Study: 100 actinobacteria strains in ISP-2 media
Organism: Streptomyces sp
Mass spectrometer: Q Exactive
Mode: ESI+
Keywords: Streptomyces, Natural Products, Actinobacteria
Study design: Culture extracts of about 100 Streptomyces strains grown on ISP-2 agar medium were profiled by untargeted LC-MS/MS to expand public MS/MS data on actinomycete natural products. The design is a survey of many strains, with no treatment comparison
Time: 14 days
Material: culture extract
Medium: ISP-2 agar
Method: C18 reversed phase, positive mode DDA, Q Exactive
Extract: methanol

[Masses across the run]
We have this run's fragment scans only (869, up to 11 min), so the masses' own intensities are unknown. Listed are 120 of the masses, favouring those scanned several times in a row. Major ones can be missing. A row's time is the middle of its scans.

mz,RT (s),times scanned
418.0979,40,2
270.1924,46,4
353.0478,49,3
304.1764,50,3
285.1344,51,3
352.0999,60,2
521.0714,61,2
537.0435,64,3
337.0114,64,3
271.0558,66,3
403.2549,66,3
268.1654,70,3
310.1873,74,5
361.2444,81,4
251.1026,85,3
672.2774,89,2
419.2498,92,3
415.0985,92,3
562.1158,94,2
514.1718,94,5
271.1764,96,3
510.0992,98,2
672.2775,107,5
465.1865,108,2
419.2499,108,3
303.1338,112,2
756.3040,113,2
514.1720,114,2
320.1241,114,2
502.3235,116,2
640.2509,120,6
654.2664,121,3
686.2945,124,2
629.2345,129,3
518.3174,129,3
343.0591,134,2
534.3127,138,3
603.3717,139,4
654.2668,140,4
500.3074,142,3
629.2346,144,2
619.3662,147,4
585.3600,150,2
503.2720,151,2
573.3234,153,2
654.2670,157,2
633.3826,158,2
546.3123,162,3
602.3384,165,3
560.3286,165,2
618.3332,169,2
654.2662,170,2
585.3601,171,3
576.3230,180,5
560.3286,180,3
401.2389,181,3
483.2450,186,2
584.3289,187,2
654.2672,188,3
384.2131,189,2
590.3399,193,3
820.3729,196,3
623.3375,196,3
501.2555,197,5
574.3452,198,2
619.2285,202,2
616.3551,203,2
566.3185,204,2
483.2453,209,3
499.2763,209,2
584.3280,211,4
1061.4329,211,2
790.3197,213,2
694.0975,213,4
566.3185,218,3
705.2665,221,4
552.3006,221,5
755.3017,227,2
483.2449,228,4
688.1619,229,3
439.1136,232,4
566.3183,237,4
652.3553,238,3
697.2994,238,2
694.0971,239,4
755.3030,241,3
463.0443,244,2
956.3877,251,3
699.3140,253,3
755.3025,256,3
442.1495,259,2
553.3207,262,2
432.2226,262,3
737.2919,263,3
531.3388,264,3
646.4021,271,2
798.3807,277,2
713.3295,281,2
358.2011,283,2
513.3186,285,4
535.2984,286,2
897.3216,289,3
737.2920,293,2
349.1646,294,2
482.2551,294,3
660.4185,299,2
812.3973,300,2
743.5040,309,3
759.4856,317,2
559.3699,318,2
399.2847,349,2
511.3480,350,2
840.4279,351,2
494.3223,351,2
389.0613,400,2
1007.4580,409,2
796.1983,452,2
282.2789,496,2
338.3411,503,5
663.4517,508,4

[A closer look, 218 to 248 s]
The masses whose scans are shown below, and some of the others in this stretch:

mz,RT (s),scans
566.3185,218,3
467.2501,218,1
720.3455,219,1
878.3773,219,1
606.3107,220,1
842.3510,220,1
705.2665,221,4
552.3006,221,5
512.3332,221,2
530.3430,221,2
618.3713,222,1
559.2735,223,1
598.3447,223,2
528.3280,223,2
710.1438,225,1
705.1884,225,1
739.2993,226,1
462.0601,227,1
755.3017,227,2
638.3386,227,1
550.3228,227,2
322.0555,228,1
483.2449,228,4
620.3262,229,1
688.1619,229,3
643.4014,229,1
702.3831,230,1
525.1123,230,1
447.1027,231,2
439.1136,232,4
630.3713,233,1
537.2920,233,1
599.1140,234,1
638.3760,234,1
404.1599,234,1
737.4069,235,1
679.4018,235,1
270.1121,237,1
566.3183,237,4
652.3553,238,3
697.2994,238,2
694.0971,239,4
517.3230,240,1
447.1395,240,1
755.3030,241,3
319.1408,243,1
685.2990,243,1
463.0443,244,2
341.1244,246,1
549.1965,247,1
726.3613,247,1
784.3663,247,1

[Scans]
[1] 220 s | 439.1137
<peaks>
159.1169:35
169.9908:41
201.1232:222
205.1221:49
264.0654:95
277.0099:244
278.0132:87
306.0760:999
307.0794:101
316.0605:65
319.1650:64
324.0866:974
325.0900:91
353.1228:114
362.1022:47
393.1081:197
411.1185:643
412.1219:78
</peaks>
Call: Precursor loses CO to 411.1185, CH2O2 to 393.1081. Ranked ion formulas (unconfirmed): C14H25N4O8P2+, score 0.19. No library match.

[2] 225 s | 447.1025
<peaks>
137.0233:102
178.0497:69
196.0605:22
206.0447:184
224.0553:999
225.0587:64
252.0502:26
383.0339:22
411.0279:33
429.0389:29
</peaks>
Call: Tentative composition C20H19N2O10+. (p = 0.88).
Peak formulas, by exact mass: 224.0553 = C10H10NO5+; 206.0447 = C10H8NO4+; 178.0497 = C9H8NO3+; 137.0233 = C7H5O3+

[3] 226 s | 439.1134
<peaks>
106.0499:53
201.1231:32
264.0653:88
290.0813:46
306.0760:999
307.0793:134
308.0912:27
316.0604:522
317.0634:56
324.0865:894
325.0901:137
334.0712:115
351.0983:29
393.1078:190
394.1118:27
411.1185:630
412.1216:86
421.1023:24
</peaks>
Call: Precursor loses CO to 411.1185, CH2O2 to 393.1078. Low-mass fragments fit 106.0499 C3H8NO3+. Ranked ion formulas (unconfirmed): C14H23N4O10S+, score 0.13. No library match.

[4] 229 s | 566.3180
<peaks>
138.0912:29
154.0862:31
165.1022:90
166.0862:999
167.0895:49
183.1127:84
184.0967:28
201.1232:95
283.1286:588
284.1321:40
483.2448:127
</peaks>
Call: C27H44N5O8+; most likely C27H40N4O8 as [M+NH4]+. No structure assigned. This scan alone may not settle the call. (p = 0.89).
Peak formulas, by exact mass: 483.2448 = C22H35N4O8+ (loss of C5H9N); 283.1286 = C13H19N2O5+; 183.1127 = C9H15N2O2+; 166.0862 = C9H12NO2+; 165.1022 = C9H13N2O+

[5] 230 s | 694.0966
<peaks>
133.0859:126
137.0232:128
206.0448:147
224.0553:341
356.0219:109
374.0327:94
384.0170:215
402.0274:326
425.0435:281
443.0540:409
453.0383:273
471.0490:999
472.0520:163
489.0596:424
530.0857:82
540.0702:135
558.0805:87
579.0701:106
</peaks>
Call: Ranked ion formulas (unconfirmed): C21H28NO25+, score 0.10. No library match.

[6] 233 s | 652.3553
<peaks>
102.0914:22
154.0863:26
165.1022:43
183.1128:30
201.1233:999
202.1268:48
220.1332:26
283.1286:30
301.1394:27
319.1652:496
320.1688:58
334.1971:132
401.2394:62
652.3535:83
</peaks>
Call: C29H51N5NaO10+; most likely C29H51N5O10 as [M+Na]+. No structure assigned. This ion alone may not settle the call. (p = 0.87).
Peak formulas, by exact mass: 652.3535 = precursor; 165.1022 = C9H13N2O+

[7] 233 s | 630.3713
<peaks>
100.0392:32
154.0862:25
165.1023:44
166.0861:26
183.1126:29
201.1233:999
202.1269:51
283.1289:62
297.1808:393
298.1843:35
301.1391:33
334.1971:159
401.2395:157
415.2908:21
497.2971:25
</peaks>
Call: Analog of MFO-1 (CC(=O)N(O)CCCCCN=C(O)CCC(=O)N(O)CCCCCN=C(O)CCC(=O)N(O)CCCCC(=O)O); mass difference +54.0470, +C4H6. 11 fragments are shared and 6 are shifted. So [M+H]+ of C29H51N5O10. The scaffold is a hypothesis.
Peak formulas, by exact mass: 497.2971 = C24H41N4O7+; 415.2908 = C20H39N4O5+; 334.1971 = C14H28N3O6+; 301.1391 = C13H21N2O6+; 297.1808 = C15H25N2O4+; 283.1289 = C13H19N2O5+; 183.1126 = C9H15N2O2+; 166.0861 = C9H12NO2+; 165.1023 = C9H13N2O+; 154.0862 = C8H12NO2+; 100.0392 = C4H6NO2+

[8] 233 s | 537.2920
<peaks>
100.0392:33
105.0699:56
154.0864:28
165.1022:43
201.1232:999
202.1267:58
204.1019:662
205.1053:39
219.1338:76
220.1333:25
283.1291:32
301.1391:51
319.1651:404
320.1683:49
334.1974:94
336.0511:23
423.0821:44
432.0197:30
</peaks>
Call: [M+H]+ of C26H40N4O8; probably O=C(O)CCC(=O)NCCCCCN(O)C(=O)CCC(=O)NCCCCCN(O)C(=O)Cc1ccccc1 or a near isomer. (p = 0.89).
Structure candidates for C26H40N4O8 [M+H]+, most likely first: O=C(O)CCC(=O)NCCCCCN(O)C(=O)CCC(=O)NCCCCCN(O)C(=O)Cc1ccccc1 (0.28); not listed (0.72)
Peak formulas, by exact mass: 334.1974 = C14H28N3O6+; 319.1651 = C17H23N2O4+; 301.1391 = C13H21N2O6+; 219.1338 = C9H19N2O4+; 204.1019 = C12H14NO2+; 165.1022 = C9H13N2O+; 105.0699 = C8H9+

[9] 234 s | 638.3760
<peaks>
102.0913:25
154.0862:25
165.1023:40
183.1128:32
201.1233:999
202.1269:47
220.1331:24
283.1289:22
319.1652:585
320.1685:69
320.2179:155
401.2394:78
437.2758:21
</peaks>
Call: No confident formula. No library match.

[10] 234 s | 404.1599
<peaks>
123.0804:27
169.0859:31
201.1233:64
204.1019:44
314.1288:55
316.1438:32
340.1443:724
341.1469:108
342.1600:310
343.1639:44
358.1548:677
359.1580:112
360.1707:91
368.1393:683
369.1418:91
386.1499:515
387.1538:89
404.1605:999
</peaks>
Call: Tentative composition C23H22N3O4+. (p = 0.70).
Peak formulas, by exact mass: 404.1605 = precursor; 386.1499 = C23H20N3O3+ (loss of H2O); 368.1393 = C23H18N3O2+ (loss of 2 H2O); 360.1707 = C22H22N3O2+ (loss of CO2); 358.1548 = C22H20N3O2+ (loss of CH2O2); 342.1600 = C22H20N3O+ (loss of CH2O3); 340.1443 = C22H18N3O+ (loss of CH2O2 + H2O); 316.1438 = C20H18N3O+ (loss of C3H4O3); 314.1288 = C20H16N3O+ (loss of C3H6O3); 204.1019 = C12H14NO2+; 169.0859 = C9H13O3+

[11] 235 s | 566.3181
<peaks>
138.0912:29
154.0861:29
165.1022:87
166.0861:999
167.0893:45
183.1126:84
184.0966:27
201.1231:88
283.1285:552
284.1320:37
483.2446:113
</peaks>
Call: C27H44N5O8+; most likely C27H40N4O8 as [M+NH4]+. No structure assigned. This scan alone may not settle the call. (p = 0.89).
Peak formulas, by exact mass: 483.2446 = C22H35N4O8+ (loss of C5H9N); 283.1285 = C13H19N2O5+; 183.1126 = C9H15N2O2+; 166.0861 = C9H12NO2+; 165.1022 = C9H13N2O+

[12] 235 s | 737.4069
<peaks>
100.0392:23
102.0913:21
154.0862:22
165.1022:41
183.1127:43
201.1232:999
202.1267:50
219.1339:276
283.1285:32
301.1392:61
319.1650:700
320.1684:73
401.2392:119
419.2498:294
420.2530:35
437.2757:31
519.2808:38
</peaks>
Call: Tentatively Fulvivirgamide A2, O=C(O)CCC(=O)N(O)CCCCCNC(=O)CCC(=O)N(O)CCCCCNC(=O)CCC(=O)N(O)CCCCCNC(=O)Cc1ccccc1 or a related isomer (C35H56N6O11, [M+H]+). (p = 0.51). Likely class: Benzene and substituted derivatives.
Peak formulas, by exact mass: 419.2498 = C18H35N4O7+; 219.1339 = C9H19N2O4+; 183.1127 = C9H15N2O2+; 165.1022 = C9H13N2O+

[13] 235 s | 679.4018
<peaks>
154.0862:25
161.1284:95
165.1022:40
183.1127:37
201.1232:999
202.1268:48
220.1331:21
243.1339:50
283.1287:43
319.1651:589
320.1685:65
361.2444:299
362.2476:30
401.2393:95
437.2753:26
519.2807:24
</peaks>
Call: C33H55N6O9+; most likely C33H54N6O9 as [M+H]+. No structure assigned. (p = 0.95). Likely class: Benzene and substituted derivatives.
Structure candidates for C33H54N6O9 [M+H]+, most likely first: CC(=O)N(O)CCCCCNC(=O)CCC(=O)N(O)CCCCCNC(=O)CCC(=O)N(O)CCCCCNC(=O)Cc1ccccc1 (0.23); CC(=O)NCCCCCN(O)C(=O)CCC(=O)NCCCCCN(O)C(=O)CCC(=O)NCCCCCN(O)C(=O)Cc1ccccc1 (in silico) (0.03); not listed (0.74)
Peak formulas, by exact mass: 401.2393 = C18H33N4O6+; 361.2444 = C16H33N4O5+; 243.1339 = C11H19N2O4+; 165.1022 = C9H13N2O+; 161.1284 = C7H17N2O2+

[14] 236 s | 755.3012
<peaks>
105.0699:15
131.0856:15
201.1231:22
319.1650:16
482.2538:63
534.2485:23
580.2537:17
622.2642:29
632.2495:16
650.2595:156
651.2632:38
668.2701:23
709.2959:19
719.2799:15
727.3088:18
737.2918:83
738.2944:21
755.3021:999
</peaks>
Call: Precursor loses H2O to 737.2918, CO to 727.3088, CH2O2 to 709.2959. Low-mass fragments fit 131.0856 C10H11+, 105.0699 C8H9+. Ranked ion formulas (unconfirmed): C38H47N2O14+, score 0.49. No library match.

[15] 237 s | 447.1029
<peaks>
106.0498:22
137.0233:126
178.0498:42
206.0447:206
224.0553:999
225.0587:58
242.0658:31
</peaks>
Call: Tentative composition C20H19N2O10+. (p = 0.88).
Peak formulas, by exact mass: 224.0553 = C10H10NO5+; 206.0447 = C10H8NO4+; 178.0498 = C9H8NO3+; 137.0233 = C7H5O3+

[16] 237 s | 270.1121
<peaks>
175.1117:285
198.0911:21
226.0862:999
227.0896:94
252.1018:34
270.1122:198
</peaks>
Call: Tentative composition C16H16NO3+. (p = 0.90).
Peak formulas, by exact mass: 270.1122 = precursor; 226.0862 = C14H12NO2+ (loss of C2H4O)

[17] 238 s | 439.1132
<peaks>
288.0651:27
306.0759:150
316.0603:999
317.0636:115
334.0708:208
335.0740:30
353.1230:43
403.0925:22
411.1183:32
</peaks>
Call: No confident formula. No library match.

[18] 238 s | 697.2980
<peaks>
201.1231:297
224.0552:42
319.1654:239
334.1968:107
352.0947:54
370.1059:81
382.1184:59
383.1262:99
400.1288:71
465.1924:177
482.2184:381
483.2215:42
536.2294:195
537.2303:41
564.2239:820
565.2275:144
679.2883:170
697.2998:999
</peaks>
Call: Precursor loses H2O to 679.2883. Ranked ion formulas (unconfirmed): C36H45N2O12+, score 0.14. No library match.

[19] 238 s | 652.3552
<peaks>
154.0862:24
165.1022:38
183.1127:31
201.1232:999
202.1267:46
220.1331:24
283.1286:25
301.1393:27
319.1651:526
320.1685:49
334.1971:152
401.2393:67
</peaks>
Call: Level 3: related to the [M+H]+ ion of MFO-1, CC(=O)N(O)CCCCCN=C(O)CCC(=O)N(O)CCCCCN=C(O)CCC(=O)N(O)CCCCC(=O)O, with +C6H4 (+76.0313 Da). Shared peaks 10, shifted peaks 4. So [M+H]+ of C31H49N5O10. The link is tentative.
Peak formulas, by exact mass: 334.1971 = C14H28N3O6+; 319.1651 = C17H23N2O4+; 301.1393 = C13H21N2O6+; 283.1286 = C13H19N2O5+; 220.1331 = C13H18NO2+; 183.1127 = C9H15N2O2+; 165.1022 = C9H13N2O+; 154.0862 = C8H12NO2+

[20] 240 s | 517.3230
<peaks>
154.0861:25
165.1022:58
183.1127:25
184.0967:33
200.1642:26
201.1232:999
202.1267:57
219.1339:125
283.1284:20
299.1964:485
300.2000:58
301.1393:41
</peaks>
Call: C24H45N4O8+; most likely C24H44N4O8 as [M+H]+. No structure assigned. (p = 0.99).
Structure candidates for C24H44N4O8 [M+H]+, most likely first: CCCCCC(=O)N(O)CCCCCNC(=O)CCC(=O)N(O)CCCCCNC(=O)CCC(=O)O (in silico) (0.19); CC(C)CCC(=O)N(O)CCCCCNC(=O)CCC(=O)N(O)CCCCCNC(=O)CCC(=O)O (0.11); CCCCCC(=O)NCCCCCN(O)C(=O)CCC(=O)NCCCCCN(O)C(=O)CCC(=O)O (in silico) (0.03); not listed (0.67)
Peak formulas, by exact mass: 301.1393 = C13H21N2O6+; 299.1964 = C15H27N2O4+; 219.1339 = C9H19N2O4+; 165.1022 = C9H13N2O+

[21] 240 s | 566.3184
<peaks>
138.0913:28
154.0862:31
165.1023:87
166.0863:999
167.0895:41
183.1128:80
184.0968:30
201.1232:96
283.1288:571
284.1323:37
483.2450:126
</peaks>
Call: C27H44N5O8+; most likely C27H40N4O8 as [M+NH4]+. No structure assigned. This scan alone may not settle the call. (p = 0.85).
Peak formulas, by exact mass: 483.2450 = C22H35N4O8+ (loss of C5H9N); 283.1288 = C13H19N2O5+; 183.1128 = C9H15N2O2+; 166.0863 = C9H12NO2+; 165.1023 = C9H13N2O+

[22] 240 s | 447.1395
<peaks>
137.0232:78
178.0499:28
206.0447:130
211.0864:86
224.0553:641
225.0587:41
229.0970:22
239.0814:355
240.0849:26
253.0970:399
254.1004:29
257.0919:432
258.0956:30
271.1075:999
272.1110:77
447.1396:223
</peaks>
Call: Tentative composition C21H23N2O9+. (p = 0.64).
Peak formulas, by exact mass: 447.1396 = precursor; 271.1075 = C15H15N2O3+; 257.0919 = C14H13N2O3+; 253.0970 = C15H13N2O2+; 239.0814 = C14H11N2O2+; 224.0553 = C10H10NO5+; 211.0864 = C13H11N2O+; 206.0447 = C10H8NO4+; 137.0232 = C7H5O3+

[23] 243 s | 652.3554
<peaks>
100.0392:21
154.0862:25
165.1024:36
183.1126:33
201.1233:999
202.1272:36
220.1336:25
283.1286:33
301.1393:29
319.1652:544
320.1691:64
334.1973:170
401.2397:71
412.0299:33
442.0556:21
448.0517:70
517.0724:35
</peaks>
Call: Formula C31H49N5O10 ([M+H]+), rings plus double bonds: 10. No structure assigned.
Peak formulas, by exact mass: 334.1973 = C14H28N3O6+; 319.1652 = C17H23N2O4+

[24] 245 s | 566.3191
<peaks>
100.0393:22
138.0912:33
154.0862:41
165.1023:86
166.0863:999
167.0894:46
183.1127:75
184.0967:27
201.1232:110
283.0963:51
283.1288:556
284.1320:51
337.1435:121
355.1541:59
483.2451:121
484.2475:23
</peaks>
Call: C27H44N5O8+; most likely C27H40N4O8 as [M+NH4]+. No structure assigned. This scan alone may not settle the call. (p = 0.74).
Peak formulas, by exact mass: 483.2451 = C22H35N4O8+ (loss of C5H9N); 283.1288 = C13H19N2O5+; 183.1127 = C9H15N2O2+; 166.0863 = C9H12NO2+; 165.1023 = C9H13N2O+; 154.0862 = C8H12NO2+

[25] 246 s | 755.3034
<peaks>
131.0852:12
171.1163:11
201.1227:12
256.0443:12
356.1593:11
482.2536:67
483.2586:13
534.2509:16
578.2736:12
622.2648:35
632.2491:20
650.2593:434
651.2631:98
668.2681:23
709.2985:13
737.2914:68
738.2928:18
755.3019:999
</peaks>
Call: Precursor loses H2O to 737.2914. Ranked ion formulas (unconfirmed): C38H47N2O14+, score 0.45. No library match.

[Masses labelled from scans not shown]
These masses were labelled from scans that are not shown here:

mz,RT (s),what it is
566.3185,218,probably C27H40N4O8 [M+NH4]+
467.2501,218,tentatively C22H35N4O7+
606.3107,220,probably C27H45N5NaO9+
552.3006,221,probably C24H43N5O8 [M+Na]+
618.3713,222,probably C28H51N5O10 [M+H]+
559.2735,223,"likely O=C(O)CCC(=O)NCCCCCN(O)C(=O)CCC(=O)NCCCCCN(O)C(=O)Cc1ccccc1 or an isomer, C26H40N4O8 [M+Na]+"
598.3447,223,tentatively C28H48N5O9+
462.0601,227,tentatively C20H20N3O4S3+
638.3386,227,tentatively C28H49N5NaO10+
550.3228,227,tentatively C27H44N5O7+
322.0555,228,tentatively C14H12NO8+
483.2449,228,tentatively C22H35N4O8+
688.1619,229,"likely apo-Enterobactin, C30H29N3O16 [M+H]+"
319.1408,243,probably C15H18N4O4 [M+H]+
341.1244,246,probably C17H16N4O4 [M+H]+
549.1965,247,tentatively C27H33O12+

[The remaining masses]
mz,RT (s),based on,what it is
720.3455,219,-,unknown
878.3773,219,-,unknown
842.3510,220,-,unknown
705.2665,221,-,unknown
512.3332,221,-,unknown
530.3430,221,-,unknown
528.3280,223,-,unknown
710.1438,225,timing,probably [M+Na]+ of the molecule that gives 688.1619 (likely apo-Enterobactin)
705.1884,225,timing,probably [M+NH4]+ of the molecule that gives 688.1619 (likely apo-Enterobactin)
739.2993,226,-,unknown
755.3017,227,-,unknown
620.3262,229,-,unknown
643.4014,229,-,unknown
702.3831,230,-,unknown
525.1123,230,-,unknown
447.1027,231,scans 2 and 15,tentatively C20H19N2O10+
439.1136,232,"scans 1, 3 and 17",unknown
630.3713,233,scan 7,probably C29H51N5O10 [M+H]+
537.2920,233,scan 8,"likely O=C(O)CCC(=O)NCCCCCN(O)C(=O)CCC(=O)NCCCCCN(O)C(=O)Cc1ccccc1 or an isomer, C26H40N4O8 [M+H]+"
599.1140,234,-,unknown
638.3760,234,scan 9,unknown
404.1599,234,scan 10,tentatively C23H22N3O4+
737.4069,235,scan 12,"tentatively Fulvivirgamide A2 or an isomer, C35H56N6O11 [M+H]+"
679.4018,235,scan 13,probably C33H54N6O9 [M+H]+
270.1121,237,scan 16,tentatively C16H16NO3+
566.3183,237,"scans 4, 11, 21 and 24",probably C27H40N4O8 [M+NH4]+
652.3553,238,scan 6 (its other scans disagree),probably C29H51N5O10 [M+Na]+
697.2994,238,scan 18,unknown
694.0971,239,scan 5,unknown
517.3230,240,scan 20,probably C24H44N4O8 [M+H]+
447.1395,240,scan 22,tentatively C21H23N2O9+
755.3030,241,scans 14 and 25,unknown
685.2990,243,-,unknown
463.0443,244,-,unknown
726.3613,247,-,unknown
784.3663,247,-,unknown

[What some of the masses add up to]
- At 229 s, 3 masses probably come from one molecule, likely apo-Enterobactin (C30H29N3O16): 688.1619 [M+H]+, 710.1438 [M+Na]+ and 705.1884 [M+NH4]+.